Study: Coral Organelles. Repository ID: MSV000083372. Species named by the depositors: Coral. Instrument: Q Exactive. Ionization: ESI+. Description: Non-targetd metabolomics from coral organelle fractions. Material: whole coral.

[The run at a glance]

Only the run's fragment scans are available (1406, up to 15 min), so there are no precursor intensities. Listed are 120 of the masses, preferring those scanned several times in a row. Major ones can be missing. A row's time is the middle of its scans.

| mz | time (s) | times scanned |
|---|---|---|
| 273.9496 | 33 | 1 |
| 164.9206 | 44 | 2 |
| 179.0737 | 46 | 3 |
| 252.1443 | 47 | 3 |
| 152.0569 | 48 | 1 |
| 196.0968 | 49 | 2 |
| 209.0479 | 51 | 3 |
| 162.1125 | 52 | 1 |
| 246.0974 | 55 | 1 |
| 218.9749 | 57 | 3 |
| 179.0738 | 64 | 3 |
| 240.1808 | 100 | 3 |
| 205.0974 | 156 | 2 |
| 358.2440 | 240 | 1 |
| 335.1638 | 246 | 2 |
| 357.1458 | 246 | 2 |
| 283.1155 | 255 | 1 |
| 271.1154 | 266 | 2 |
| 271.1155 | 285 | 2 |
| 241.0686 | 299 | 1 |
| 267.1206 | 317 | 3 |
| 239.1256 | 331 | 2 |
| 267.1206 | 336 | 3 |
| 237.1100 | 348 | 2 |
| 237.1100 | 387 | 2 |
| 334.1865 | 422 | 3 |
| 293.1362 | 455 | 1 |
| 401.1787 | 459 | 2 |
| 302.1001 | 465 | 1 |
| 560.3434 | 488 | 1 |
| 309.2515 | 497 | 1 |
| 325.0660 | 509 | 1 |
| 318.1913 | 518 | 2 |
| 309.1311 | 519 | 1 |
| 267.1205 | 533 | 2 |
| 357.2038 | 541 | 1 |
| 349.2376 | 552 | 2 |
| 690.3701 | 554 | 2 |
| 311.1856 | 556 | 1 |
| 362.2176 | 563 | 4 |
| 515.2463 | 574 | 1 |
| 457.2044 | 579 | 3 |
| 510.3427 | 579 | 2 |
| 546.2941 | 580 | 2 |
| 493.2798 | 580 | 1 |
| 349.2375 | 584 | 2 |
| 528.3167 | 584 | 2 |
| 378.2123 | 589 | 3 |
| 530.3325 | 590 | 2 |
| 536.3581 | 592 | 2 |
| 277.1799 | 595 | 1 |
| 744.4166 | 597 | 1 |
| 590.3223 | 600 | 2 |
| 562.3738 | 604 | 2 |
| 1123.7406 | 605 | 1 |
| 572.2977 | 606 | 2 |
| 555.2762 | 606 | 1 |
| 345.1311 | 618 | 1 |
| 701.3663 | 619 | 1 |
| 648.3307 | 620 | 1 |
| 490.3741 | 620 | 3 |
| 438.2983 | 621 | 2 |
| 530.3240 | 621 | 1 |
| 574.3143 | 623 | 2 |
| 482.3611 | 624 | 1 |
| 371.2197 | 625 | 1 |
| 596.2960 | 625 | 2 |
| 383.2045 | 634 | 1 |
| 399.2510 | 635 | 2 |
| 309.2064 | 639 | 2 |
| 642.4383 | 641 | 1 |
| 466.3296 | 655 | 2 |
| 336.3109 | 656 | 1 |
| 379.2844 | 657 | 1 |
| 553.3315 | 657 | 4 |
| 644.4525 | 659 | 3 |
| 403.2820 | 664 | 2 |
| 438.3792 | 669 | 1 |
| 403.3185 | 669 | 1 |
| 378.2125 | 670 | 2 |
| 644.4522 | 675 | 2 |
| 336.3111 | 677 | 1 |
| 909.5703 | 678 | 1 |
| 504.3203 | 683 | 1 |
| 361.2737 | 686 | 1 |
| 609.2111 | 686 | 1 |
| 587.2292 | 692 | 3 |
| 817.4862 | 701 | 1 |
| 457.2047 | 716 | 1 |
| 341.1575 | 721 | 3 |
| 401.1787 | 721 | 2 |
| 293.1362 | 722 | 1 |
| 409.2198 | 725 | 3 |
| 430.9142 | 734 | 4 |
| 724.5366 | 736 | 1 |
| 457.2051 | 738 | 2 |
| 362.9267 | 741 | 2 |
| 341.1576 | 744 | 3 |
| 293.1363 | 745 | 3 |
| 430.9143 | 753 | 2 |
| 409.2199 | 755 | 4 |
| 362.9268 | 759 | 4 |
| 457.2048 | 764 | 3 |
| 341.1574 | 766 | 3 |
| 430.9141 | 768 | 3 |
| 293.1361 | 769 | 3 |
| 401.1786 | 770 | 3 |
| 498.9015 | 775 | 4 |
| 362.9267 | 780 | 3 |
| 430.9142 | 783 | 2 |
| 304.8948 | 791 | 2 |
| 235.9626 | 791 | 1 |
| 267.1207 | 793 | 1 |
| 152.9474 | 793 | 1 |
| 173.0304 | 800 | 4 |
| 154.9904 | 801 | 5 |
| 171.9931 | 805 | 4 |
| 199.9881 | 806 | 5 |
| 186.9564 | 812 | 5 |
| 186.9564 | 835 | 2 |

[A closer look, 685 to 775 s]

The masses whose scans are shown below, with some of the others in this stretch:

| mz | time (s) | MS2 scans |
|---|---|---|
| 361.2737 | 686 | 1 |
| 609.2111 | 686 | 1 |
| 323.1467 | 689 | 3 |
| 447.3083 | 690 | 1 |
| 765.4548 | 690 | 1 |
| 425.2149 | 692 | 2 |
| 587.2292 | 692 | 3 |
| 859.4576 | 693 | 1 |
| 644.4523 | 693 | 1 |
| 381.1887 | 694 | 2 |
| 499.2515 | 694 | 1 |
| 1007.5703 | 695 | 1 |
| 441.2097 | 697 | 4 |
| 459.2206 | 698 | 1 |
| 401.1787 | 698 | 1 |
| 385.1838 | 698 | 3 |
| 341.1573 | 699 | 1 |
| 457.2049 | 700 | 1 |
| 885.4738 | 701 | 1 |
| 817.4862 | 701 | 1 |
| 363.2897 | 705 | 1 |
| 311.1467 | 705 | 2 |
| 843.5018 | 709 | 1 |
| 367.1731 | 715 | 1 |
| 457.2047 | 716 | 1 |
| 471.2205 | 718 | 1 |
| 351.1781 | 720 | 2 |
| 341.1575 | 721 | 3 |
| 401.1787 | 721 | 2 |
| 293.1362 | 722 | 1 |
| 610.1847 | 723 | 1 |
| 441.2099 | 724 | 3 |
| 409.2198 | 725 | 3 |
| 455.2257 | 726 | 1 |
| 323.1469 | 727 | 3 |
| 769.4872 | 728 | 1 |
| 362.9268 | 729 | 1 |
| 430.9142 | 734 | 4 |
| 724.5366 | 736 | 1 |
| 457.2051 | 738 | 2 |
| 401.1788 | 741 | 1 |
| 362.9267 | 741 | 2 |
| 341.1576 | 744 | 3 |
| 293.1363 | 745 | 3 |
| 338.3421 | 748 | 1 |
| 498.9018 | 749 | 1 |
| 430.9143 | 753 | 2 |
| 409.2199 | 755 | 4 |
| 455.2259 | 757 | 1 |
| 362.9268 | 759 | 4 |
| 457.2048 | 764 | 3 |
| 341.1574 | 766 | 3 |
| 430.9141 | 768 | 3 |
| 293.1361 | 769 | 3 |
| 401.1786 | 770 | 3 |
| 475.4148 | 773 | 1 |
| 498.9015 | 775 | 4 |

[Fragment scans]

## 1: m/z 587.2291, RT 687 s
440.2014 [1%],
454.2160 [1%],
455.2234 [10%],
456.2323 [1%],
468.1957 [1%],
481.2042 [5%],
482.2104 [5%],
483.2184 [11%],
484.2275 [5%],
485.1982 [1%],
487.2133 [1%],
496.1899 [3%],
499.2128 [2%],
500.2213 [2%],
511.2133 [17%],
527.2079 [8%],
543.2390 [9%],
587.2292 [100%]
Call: C35H31N4O5+; most likely C35H30N4O5 as [M+H]+. No structure assigned.
Structure candidates for C35H30N4O5 [M+H]+, most likely first: 44% C=CC1=C(C)c2cc3[nH]c(c(C=CC(=O)O)c3C)c3c4nc(cc5[nH]c(cc1n2)c(C)c5C=C)C(C)=C4C(=O)C3C(=O)OC; 56% none of these
Peak assignments: 440.2014 C32H26NO+ (C3H5N3O4 lost); 454.2160 C33H28NO+ (C2H3N3O4 lost); 456.2323 C33H30NO+ (C2HN3O4 lost); 468.1957 C33H26NO2+ (C2H5N3O3 lost); 481.2042 C34H27NO2+•; 484.2275 C34H30NO2+ (CHN3O3 lost); 485.1982 C31H25N4O2+ (C4H6O3 lost); 487.2133 C31H27N4O2+ (C4H4O3 lost); 499.2128 C32H27N4O2+ (C3H4O3 lost); 500.2213 C34H30NO3+ (CHN3O2 lost); 511.2133 C33H27N4O2+ (C2H4O3 lost); 527.2079 C33H27N4O3+ (C2H4O2 lost); 543.2390 C34H31N4O3+ (CO2 lost); 587.2292 precursor

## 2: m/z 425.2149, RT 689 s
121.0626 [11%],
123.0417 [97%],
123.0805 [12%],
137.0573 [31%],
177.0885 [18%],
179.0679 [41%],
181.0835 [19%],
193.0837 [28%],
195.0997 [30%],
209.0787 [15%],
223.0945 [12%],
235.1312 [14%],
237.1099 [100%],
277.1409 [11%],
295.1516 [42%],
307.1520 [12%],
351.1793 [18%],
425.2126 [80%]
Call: C20H34NaO8+; most likely C20H34O8 as [M+Na]+. No structure assigned.
Peak assignments: 121.0626 C6H10NaO+; 137.0573 C6H10NaO2+; 177.0885 C9H14NaO2+; 179.0679 C8H12NaO3+; 181.0835 C8H14NaO3+; 193.0837 C9H14NaO3+; 195.0997 C9H16NaO3+; 209.0787 C9H14NaO4+; 223.0945 C10H16NaO4+; 235.1312 C12H20NaO3+ (C8H14O5 lost); 237.1099 C11H18NaO4+ (C9H16O4 lost); 277.1409 C14H22NaO4+ (C6H12O4 lost); 295.1516 C14H24NaO5+ (C6H10O3 lost); 307.1520 C15H24NaO5+ (C5H10O3 lost); 425.2126 precursor

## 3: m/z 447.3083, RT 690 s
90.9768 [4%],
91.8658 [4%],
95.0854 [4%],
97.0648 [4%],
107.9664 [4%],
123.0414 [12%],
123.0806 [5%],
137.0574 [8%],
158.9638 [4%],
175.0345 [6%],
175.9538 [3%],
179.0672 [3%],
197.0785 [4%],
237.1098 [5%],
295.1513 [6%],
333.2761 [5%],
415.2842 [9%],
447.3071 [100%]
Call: Best ion formula, uncertain: C25H44NaO5+.
Structure candidates for C25H44O5 [M+Na]+, most likely first: 28% CCCCCCCCCC=C1CC(CO)(COC(=O)CC(C(C)C)C(C)C)OC1=O; 72% none of these
Peak assignments: 95.0854 C7H11+; 97.0648 C6H9O+; 137.0574 C6H10NaO2+; 179.0672 C8H12NaO3+; 197.0785 C8H14NaO4+; 237.1098 C11H18NaO4+; 295.1513 C14H24NaO5+ (C11H20 lost); 333.2761 C20H38NaO2+ (C5H6O3 lost); 447.3071 precursor

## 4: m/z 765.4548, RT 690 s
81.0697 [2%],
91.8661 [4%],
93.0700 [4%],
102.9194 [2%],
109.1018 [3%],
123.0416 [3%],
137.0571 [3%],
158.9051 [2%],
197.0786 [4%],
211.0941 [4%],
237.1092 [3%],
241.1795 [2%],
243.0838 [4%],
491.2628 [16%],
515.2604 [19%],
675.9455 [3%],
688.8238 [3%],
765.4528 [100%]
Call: Best ion formula, uncertain: C43H66NaO10+.
Peak assignments: 81.0697 C6H9+; 93.0700 C7H9+; 109.1018 C8H13+; 137.0571 C6H10NaO2+; 197.0786 C8H14NaO4+; 211.0941 C9H16NaO4+; 237.1092 C11H18NaO4+; 241.1795 C14H25O3+; 243.0838 C9H16NaO6+; 515.2604 C27H40NaO8+; 765.4528 precursor

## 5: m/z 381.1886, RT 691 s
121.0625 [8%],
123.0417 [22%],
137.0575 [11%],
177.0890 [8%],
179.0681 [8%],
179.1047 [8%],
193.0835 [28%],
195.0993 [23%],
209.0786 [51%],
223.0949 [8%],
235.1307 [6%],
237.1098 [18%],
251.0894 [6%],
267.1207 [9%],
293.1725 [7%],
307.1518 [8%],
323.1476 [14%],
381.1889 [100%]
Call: C18H30NaO7+; most likely C18H30O7 as [M+Na]+. No structure assigned.
Peak assignments: 121.0625 C6H10NaO+; 137.0575 C6H10NaO2+; 177.0890 C9H14NaO2+; 179.0681 C8H12NaO3+; 179.1047 C9H16NaO2+; 193.0835 C9H14NaO3+ (C9H16O4 lost); 195.0993 C9H16NaO3+ (C9H14O4 lost); 209.0786 C9H14NaO4+ (C9H16O3 lost); 223.0949 C10H16NaO4+ (C8H14O3 lost); 235.1307 C12H20NaO3+ (C6H10O4 lost); 237.1098 C11H18NaO4+ (C7H12O3 lost); 251.0894 C11H16NaO5+ (C7H14O2 lost); 267.1207 C12H20NaO5+ (C6H10O2 lost); 293.1725 C15H26NaO4+ (C3H4O3 lost); 307.1518 C15H24NaO5+ (C3H6O2 lost); 323.1476 C15H24NaO6+ (C3H6O lost); 381.1889 precursor

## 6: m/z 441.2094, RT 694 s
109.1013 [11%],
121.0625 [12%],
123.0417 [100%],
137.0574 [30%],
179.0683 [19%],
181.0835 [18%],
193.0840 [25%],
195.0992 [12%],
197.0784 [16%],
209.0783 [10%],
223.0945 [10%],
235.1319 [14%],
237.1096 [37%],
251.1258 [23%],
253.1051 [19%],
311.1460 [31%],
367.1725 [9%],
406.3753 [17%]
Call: C20H34NaO9+; most likely C20H34O9 as [M+Na]+. No structure assigned.
Peak assignments: 109.1013 C8H13+; 121.0625 C6H10NaO+; 137.0574 C6H10NaO2+; 179.0683 C8H12NaO3+; 181.0835 C8H14NaO3+; 193.0840 C9H14NaO3+; 195.0992 C9H16NaO3+; 197.0784 C8H14NaO4+; 209.0783 C9H14NaO4+; 223.0945 C10H16NaO4+; 237.1096 C11H18NaO4+; 251.1258 C12H20NaO4+ (C8H14O5 lost); 253.1051 C11H18NaO5+ (C9H16O4 lost); 311.1460 C14H24NaO6+ (C6H10O3 lost); 367.1725 C17H28NaO7+ (C3H6O2 lost)

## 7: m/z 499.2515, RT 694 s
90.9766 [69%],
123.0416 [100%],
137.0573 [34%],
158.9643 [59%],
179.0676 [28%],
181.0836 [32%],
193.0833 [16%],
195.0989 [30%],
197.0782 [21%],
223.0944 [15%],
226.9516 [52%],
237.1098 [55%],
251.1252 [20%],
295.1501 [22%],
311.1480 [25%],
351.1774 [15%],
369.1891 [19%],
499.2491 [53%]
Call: Best ion formula, uncertain: C23H40NaO10+.
Peak assignments: 137.0573 C6H10NaO2+; 179.0676 C8H12NaO3+; 181.0836 C8H14NaO3+; 193.0833 C9H14NaO3+; 195.0989 C9H16NaO3+; 197.0782 C8H14NaO4+; 223.0944 C10H16NaO4+; 237.1098 C11H18NaO4+; 251.1252 C12H20NaO4+; 351.1774 C17H28NaO6+ (C6H12O4 lost); 369.1891 C17H30NaO7+ (C6H10O3 lost); 499.2491 precursor

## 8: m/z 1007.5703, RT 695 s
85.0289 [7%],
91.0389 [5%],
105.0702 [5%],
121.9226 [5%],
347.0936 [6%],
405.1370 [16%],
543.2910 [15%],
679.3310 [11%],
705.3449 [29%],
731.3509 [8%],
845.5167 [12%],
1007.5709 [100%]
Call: Neutral losses: C6H10O5 to 845.5167. Fragments with one fitting formula: 105.0702 C8H9+, 91.0389 C3H7O3+, 85.0289 C4H5O2+. Formula: undetermined. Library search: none.

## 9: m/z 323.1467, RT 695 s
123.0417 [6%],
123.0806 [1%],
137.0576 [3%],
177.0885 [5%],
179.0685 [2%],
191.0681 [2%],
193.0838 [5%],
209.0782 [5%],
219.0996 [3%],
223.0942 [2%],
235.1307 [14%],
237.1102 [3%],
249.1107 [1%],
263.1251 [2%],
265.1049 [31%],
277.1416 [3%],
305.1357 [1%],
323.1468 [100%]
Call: C15H24NaO6+; most likely C15H24O6 as [M+Na]+. No structure assigned.
Peak assignments: 137.0576 C6H10NaO2+ (C9H14O4 lost); 177.0885 C9H14NaO2+ (C6H10O4 lost); 179.0685 C8H12NaO3+ (C7H12O3 lost); 191.0681 C9H12NaO3+ (C6H12O3 lost); 193.0838 C9H14NaO3+ (C6H10O3 lost); 209.0782 C9H14NaO4+ (C6H10O2 lost); 219.0996 C11H16NaO3+ (C4H8O3 lost); 223.0942 C10H16NaO4+ (C5H8O2 lost); 235.1307 C12H20NaO3+ (C3H4O3 lost); 237.1102 C11H18NaO4+ (C4H6O2 lost); 263.1251 C13H20NaO4+ (C2H4O2 lost); 265.1049 C12H18NaO5+ (C3H6O lost); 277.1416 C14H22NaO4+ (CH2O2 lost); 323.1468 precursor

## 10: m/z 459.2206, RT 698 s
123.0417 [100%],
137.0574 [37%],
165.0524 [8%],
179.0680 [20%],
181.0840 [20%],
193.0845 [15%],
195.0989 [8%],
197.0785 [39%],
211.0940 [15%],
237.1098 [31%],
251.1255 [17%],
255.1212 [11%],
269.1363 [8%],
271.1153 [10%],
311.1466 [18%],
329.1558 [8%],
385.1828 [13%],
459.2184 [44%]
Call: Probably not a sample metabolite as such: magnesium adduct ion, MgC16H38N3O8Cl+.

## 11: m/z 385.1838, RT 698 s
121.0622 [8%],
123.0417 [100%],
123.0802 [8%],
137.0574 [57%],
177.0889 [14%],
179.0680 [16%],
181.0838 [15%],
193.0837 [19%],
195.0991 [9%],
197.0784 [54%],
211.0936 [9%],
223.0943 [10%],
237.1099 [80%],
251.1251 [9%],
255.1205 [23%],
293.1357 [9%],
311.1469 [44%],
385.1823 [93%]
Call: Best ion formula, uncertain: C17H30NaO8+.
Peak assignments: 121.0622 C6H10NaO+; 137.0574 C6H10NaO2+; 177.0889 C9H14NaO2+; 179.0680 C8H12NaO3+; 181.0838 C8H14NaO3+; 193.0837 C9H14NaO3+ (C8H16O5 lost); 195.0991 C9H16NaO3+ (C8H14O5 lost); 197.0784 C8H14NaO4+ (C9H16O4 lost); 211.0936 C9H16NaO4+ (C8H14O4 lost); 223.0943 C10H16NaO4+ (C7H14O4 lost); 237.1099 C11H18NaO4+ (C6H12O4 lost); 251.1251 C12H20NaO4+ (C5H10O4 lost); 255.1205 C11H20NaO5+ (C6H10O3 lost); 293.1357 C14H22NaO5+ (C3H8O3 lost); 311.1469 C14H24NaO6+ (C3H6O2 lost); 385.1823 precursor

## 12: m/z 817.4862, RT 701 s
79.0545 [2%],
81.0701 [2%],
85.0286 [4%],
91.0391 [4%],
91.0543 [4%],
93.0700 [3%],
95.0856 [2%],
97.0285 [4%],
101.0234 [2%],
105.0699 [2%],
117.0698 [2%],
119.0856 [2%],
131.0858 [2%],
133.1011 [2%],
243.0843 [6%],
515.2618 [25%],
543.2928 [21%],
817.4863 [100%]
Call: Fragments with one fitting formula: 133.1011 C10H13+, 131.0858 C10H11+, 119.0856 C9H11+, 117.0698 C9H9+, 105.0699 C8H9+, 101.0234 C4H5O3+, 97.0285 C5H5O2+, 95.0856 C7H11+, 93.0700 C7H9+, 91.0543 C7H7+, 91.0391 C3H7O3+, 85.0286 C4H5O2+, 81.0701 C6H9+, 79.0545 C6H7+. Formula: undetermined. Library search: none.

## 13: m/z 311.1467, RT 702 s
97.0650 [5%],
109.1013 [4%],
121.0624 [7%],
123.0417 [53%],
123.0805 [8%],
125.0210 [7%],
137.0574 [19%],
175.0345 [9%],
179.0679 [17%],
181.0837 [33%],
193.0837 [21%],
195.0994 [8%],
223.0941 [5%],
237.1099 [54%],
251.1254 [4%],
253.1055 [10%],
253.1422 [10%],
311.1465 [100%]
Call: C14H24NaO6+; most likely C14H24O6 as [M+Na]+. No structure assigned.
Peak assignments: 97.0650 C6H9O+; 109.1013 C8H13+; 121.0624 C6H10NaO+ (C8H14O5 lost); 125.0210 C4H6NaO3+ (C10H18O3 lost); 137.0574 C6H10NaO2+ (C8H14O4 lost); 179.0679 C8H12NaO3+ (C6H12O3 lost); 181.0837 C8H14NaO3+ (C6H10O3 lost); 193.0837 C9H14NaO3+ (C5H10O3 lost); 195.0994 C9H16NaO3+ (C5H8O3 lost); 223.0941 C10H16NaO4+ (C4H8O2 lost); 237.1099 C11H18NaO4+ (C3H6O2 lost); 251.1254 C12H20NaO4+ (C2H4O2 lost); 253.1055 C11H18NaO5+ (C3H6O lost); 311.1465 precursor

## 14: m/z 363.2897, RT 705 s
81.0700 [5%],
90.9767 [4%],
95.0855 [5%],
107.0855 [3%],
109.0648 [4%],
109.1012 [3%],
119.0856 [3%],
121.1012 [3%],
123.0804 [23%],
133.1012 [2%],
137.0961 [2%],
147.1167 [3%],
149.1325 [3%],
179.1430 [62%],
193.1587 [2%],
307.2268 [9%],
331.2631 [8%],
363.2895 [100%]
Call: The ion is C23H39O3+. Class: Fatty Acyls.
Peak assignments: 81.0700 C6H9+; 95.0855 C7H11+; 107.0855 C8H11+; 109.0648 C7H9O+; 109.1012 C8H13+; 119.0856 C9H11+; 121.1012 C9H13+; 133.1012 C10H13+; 147.1167 C11H15+; 149.1325 C11H17+; 179.1430 C12H19O+ (C11H20O2 lost); 307.2268 C19H31O3+ (C4H8 lost); 331.2631 C22H35O2+ (CH4O lost); 363.2895 precursor

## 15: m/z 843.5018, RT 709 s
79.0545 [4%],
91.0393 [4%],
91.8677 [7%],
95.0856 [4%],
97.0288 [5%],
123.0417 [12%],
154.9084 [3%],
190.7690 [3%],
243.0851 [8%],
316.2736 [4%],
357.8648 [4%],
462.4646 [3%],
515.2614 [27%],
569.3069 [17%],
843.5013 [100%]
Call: Fragments with one fitting formula: 97.0288 C5H5O2+, 95.0856 C7H11+, 91.0393 C3H7O3+, 79.0545 C6H7+. Formula: undetermined. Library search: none.

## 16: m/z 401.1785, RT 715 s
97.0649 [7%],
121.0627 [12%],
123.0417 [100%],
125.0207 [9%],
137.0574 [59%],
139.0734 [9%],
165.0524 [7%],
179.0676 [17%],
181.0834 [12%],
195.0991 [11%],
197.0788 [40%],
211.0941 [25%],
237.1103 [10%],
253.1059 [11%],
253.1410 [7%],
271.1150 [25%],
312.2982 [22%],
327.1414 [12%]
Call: C17H30NaO9+; most likely C17H30O9 as [M+Na]+. No structure assigned.
Peak assignments: 97.0649 C6H9O+; 121.0627 C6H10NaO+; 125.0207 C4H6NaO3+; 137.0574 C6H10NaO2+; 139.0734 C6H12NaO2+; 165.0524 C7H10NaO3+; 179.0676 C8H12NaO3+; 181.0834 C8H14NaO3+; 195.0991 C9H16NaO3+; 197.0788 C8H14NaO4+; 211.0941 C9H16NaO4+ (C8H14O5 lost); 237.1103 C11H18NaO4+ (C6H12O5 lost); 253.1410 C12H22NaO4+ (C5H8O5 lost); 271.1150 C11H20NaO6+ (C6H10O3 lost); 327.1414 C14H24NaO7+ (C3H6O2 lost)

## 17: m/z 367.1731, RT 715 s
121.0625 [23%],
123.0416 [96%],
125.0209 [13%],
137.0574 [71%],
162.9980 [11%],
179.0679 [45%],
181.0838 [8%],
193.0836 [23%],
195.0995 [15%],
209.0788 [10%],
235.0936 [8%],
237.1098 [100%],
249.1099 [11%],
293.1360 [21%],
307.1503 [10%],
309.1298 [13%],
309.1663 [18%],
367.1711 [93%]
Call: C17H28NaO7+; most likely C17H28O7 as [M+Na]+. No structure assigned.
Peak assignments: 121.0625 C6H10NaO+; 125.0209 C4H6NaO3+; 137.0574 C6H10NaO2+; 179.0679 C8H12NaO3+ (C9H16O4 lost); 181.0838 C8H14NaO3+ (C9H14O4 lost); 193.0836 C9H14NaO3+ (C8H14O4 lost); 195.0995 C9H16NaO3+ (C8H12O4 lost); 209.0788 C9H14NaO4+ (C8H14O3 lost); 235.0936 C11H16NaO4+ (C6H12O3 lost); 237.1098 C11H18NaO4+ (C6H10O3 lost); 249.1099 C12H18NaO4+ (C5H10O3 lost); 293.1360 C14H22NaO5+ (C3H6O2 lost); 367.1711 precursor

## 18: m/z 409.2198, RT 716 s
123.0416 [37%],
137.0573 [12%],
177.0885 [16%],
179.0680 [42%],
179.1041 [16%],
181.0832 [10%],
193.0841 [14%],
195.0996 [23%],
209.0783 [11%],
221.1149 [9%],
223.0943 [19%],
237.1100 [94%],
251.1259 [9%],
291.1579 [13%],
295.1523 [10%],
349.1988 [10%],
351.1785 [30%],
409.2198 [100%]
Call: C20H34NaO7+; most likely C20H34O7 as [M+Na]+. No structure assigned.
Peak assignments: 137.0573 C6H10NaO2+; 177.0885 C9H14NaO2+; 179.0680 C8H12NaO3+; 179.1041 C9H16NaO2+; 181.0832 C8H14NaO3+; 193.0841 C9H14NaO3+; 195.0996 C9H16NaO3+; 209.0783 C9H14NaO4+; 221.1149 C11H18NaO3+ (C9H16O4 lost); 223.0943 C10H16NaO4+ (C10H18O3 lost); 237.1100 C11H18NaO4+ (C9H16O3 lost); 251.1259 C12H20NaO4+ (C8H14O3 lost); 291.1579 C15H24NaO4+ (C5H10O3 lost); 295.1523 C14H24NaO5+ (C6H10O2 lost); 349.1988 C18H30NaO5+ (C2H4O2 lost); 351.1785 C17H28NaO6+ (C3H6O lost); 409.2198 precursor

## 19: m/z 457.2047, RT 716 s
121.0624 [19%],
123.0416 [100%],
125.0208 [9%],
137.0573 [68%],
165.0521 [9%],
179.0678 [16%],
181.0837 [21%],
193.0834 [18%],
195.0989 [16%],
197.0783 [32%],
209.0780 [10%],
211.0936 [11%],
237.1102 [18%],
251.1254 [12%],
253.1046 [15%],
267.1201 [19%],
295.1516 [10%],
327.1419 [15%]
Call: C20H34NaO10+; most likely C20H34O10 as [M+Na]+. No structure assigned.
Peak assignments: 121.0624 C6H10NaO+; 125.0208 C4H6NaO3+; 137.0573 C6H10NaO2+; 165.0521 C7H10NaO3+; 179.0678 C8H12NaO3+; 181.0837 C8H14NaO3+; 193.0834 C9H14NaO3+; 195.0989 C9H16NaO3+; 197.0783 C8H14NaO4+; 209.0780 C9H14NaO4+; 211.0936 C9H16NaO4+; 237.1102 C11H18NaO4+; 251.1254 C12H20NaO4+; 253.1046 C11H18NaO5+; 267.1201 C12H20NaO5+ (C8H14O5 lost); 295.1516 C14H24NaO5+ (C6H10O5 lost); 327.1419 C14H24NaO7+ (C6H10O3 lost)

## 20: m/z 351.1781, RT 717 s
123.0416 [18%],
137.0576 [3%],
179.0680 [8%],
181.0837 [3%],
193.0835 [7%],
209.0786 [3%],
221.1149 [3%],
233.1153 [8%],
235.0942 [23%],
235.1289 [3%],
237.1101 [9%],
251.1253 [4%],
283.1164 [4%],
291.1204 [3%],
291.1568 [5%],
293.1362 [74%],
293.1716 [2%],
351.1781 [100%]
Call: C17H28NaO6+; most likely C17H28O6 as [M+Na]+. No structure assigned.
Peak assignments: 179.0680 C8H12NaO3+ (C9H16O3 lost); 181.0837 C8H14NaO3+ (C9H14O3 lost); 193.0835 C9H14NaO3+ (C8H14O3 lost); 233.1153 C12H18NaO3+ (C5H10O3 lost); 235.0942 C11H16NaO4+ (C6H12O2 lost); 237.1101 C11H18NaO4+ (C6H10O2 lost); 251.1253 C12H20NaO4+ (C5H8O2 lost); 291.1204 C14H20NaO5+ (C3H8O lost); 291.1568 C15H24NaO4+ (C2H4O2 lost); 293.1362 C14H22NaO5+ (C3H6O lost); 351.1781 precursor

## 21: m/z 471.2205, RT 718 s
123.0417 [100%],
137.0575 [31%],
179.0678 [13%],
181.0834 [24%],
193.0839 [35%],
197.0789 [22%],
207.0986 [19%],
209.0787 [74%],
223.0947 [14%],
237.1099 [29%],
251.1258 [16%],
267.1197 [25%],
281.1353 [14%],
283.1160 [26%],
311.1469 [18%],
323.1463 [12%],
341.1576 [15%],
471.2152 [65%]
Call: Tentative formulas, best first: C21H36NaO10+ 0.39. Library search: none.

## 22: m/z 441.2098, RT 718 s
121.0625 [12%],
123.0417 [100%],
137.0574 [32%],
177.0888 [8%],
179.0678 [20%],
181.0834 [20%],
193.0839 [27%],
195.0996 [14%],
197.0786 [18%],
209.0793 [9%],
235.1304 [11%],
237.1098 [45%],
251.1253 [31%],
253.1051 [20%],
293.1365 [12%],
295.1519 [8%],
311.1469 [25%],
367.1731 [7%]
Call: C20H34NaO9+; most likely C20H34O9 as [M+Na]+. No structure assigned.
Peak assignments: 121.0625 C6H10NaO+; 137.0574 C6H10NaO2+; 177.0888 C9H14NaO2+; 179.0678 C8H12NaO3+; 181.0834 C8H14NaO3+; 193.0839 C9H14NaO3+; 195.0996 C9H16NaO3+; 197.0786 C8H14NaO4+; 209.0793 C9H14NaO4+; 235.1304 C12H20NaO3+; 237.1098 C11H18NaO4+; 251.1253 C12H20NaO4+ (C8H14O5 lost); 253.1051 C11H18NaO5+ (C9H16O4 lost); 293.1365 C14H22NaO5+ (C6H12O4 lost); 295.1519 C14H24NaO5+ (C6H10O4 lost); 311.1469 C14H24NaO6+ (C6H10O3 lost); 367.1731 C17H28NaO7+ (C3H6O2 lost)

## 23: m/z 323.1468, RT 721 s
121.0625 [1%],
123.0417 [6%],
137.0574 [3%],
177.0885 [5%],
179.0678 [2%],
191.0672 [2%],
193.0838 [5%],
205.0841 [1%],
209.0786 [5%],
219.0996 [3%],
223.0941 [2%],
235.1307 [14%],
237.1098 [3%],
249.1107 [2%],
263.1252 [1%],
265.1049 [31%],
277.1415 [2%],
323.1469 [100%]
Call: C15H24NaO6+; most likely C15H24O6 as [M+Na]+. No structure assigned.
Peak assignments: 137.0574 C6H10NaO2+ (C9H14O4 lost); 177.0885 C9H14NaO2+ (C6H10O4 lost); 179.0678 C8H12NaO3+ (C7H12O3 lost); 191.0672 C9H12NaO3+ (C6H12O3 lost); 193.0838 C9H14NaO3+ (C6H10O3 lost); 209.0786 C9H14NaO4+ (C6H10O2 lost); 219.0996 C11H16NaO3+ (C4H8O3 lost); 223.0941 C10H16NaO4+ (C5H8O2 lost); 235.1307 C12H20NaO3+ (C3H4O3 lost); 237.1098 C11H18NaO4+ (C4H6O2 lost); 249.1107 C12H18NaO4+ (C3H6O2 lost); 263.1252 C13H20NaO4+ (C2H4O2 lost); 265.1049 C12H18NaO5+ (C3H6O lost); 277.1415 C14H22NaO4+ (CH2O2 lost); 323.1469 precursor

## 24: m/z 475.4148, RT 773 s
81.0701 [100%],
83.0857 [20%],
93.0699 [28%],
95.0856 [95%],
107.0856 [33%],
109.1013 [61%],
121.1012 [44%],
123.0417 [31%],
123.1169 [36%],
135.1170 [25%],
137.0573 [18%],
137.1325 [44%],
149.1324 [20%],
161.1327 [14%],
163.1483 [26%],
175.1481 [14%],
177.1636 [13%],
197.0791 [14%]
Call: The ion is C31H55O3+.
Peak assignments: 81.0701 C6H9+; 83.0857 C6H11+; 93.0699 C7H9+; 95.0856 C7H11+; 107.0856 C8H11+; 109.1013 C8H13+; 121.1012 C9H13+; 123.1169 C9H15+; 135.1170 C10H15+; 137.1325 C10H17+; 149.1324 C11H17+; 161.1327 C12H17+; 163.1483 C12H19+; 175.1481 C13H19+; 177.1636 C13H21+

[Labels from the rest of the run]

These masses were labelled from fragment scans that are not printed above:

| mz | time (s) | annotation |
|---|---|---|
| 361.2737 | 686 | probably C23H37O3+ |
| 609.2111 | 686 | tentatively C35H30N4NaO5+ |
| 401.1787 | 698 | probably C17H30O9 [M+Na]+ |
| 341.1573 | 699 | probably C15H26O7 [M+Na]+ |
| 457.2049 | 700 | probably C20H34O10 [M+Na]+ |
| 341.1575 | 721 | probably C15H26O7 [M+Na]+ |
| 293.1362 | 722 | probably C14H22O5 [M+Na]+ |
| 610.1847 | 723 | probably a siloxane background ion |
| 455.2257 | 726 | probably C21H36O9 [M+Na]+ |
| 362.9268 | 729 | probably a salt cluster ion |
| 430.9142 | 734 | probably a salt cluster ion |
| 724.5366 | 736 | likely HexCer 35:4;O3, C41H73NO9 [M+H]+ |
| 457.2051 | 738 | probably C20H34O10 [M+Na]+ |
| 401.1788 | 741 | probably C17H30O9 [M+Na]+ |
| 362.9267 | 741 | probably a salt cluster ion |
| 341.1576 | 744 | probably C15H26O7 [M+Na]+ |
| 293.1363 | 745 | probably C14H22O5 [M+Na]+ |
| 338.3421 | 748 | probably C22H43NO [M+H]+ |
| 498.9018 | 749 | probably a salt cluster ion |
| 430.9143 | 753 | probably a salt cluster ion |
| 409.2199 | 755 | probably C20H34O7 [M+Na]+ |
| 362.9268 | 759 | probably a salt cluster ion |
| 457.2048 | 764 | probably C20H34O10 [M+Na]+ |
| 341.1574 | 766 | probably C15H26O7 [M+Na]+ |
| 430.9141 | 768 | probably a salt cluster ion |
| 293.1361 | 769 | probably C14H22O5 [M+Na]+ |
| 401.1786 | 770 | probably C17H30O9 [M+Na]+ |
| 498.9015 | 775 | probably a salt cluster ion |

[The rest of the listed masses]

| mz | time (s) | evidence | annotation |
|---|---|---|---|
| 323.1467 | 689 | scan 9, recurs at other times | probably C15H24O6 [M+Na]+ (perhaps background, or a peak's tail) |
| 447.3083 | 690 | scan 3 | tentatively C25H44NaO5+ |
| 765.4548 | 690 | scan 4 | tentatively C43H66NaO10+ |
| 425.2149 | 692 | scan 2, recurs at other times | probably C20H34O8 [M+Na]+ (perhaps background, or a peak's tail) |
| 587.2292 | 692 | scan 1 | probably C35H30N4O5 [M+H]+ |
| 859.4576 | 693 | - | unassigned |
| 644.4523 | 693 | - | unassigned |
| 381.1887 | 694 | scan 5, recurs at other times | probably C18H30O7 [M+Na]+ (perhaps background, or a peak's tail) |
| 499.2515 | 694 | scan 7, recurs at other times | tentatively C23H40NaO10+ (perhaps background, or a peak's tail) |
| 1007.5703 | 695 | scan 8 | unassigned |
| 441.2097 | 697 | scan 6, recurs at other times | probably C20H34O9 [M+Na]+ (perhaps background, or a peak's tail) |
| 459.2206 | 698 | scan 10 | probably a magnesium adduct ion |
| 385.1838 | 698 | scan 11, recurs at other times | tentatively C17H30NaO8+ (perhaps background, or a peak's tail) |
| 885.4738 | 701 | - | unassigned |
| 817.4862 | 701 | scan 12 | unassigned |
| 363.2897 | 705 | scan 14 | C23H39O3+ |
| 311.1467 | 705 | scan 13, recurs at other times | probably C14H24O6 [M+Na]+ (perhaps background, or a peak's tail) |
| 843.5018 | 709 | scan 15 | unassigned |
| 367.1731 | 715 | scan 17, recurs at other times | probably C17H28O7 [M+Na]+ (perhaps background, or a peak's tail) |
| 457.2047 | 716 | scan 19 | probably C20H34O10 [M+Na]+ |
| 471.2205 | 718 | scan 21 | unassigned |
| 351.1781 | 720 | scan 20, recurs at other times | probably C17H28O6 [M+Na]+ (perhaps background, or a peak's tail) |
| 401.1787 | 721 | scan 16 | probably C17H30O9 [M+Na]+ |
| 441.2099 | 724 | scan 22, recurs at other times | probably C20H34O9 [M+Na]+ (perhaps background, or a peak's tail) |
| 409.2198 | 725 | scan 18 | probably C20H34O7 [M+Na]+ |
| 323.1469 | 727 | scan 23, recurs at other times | probably C15H24O6 [M+Na]+ (perhaps background, or a peak's tail) |
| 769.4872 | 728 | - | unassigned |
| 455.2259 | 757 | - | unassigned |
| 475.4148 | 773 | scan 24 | C31H55O3+ |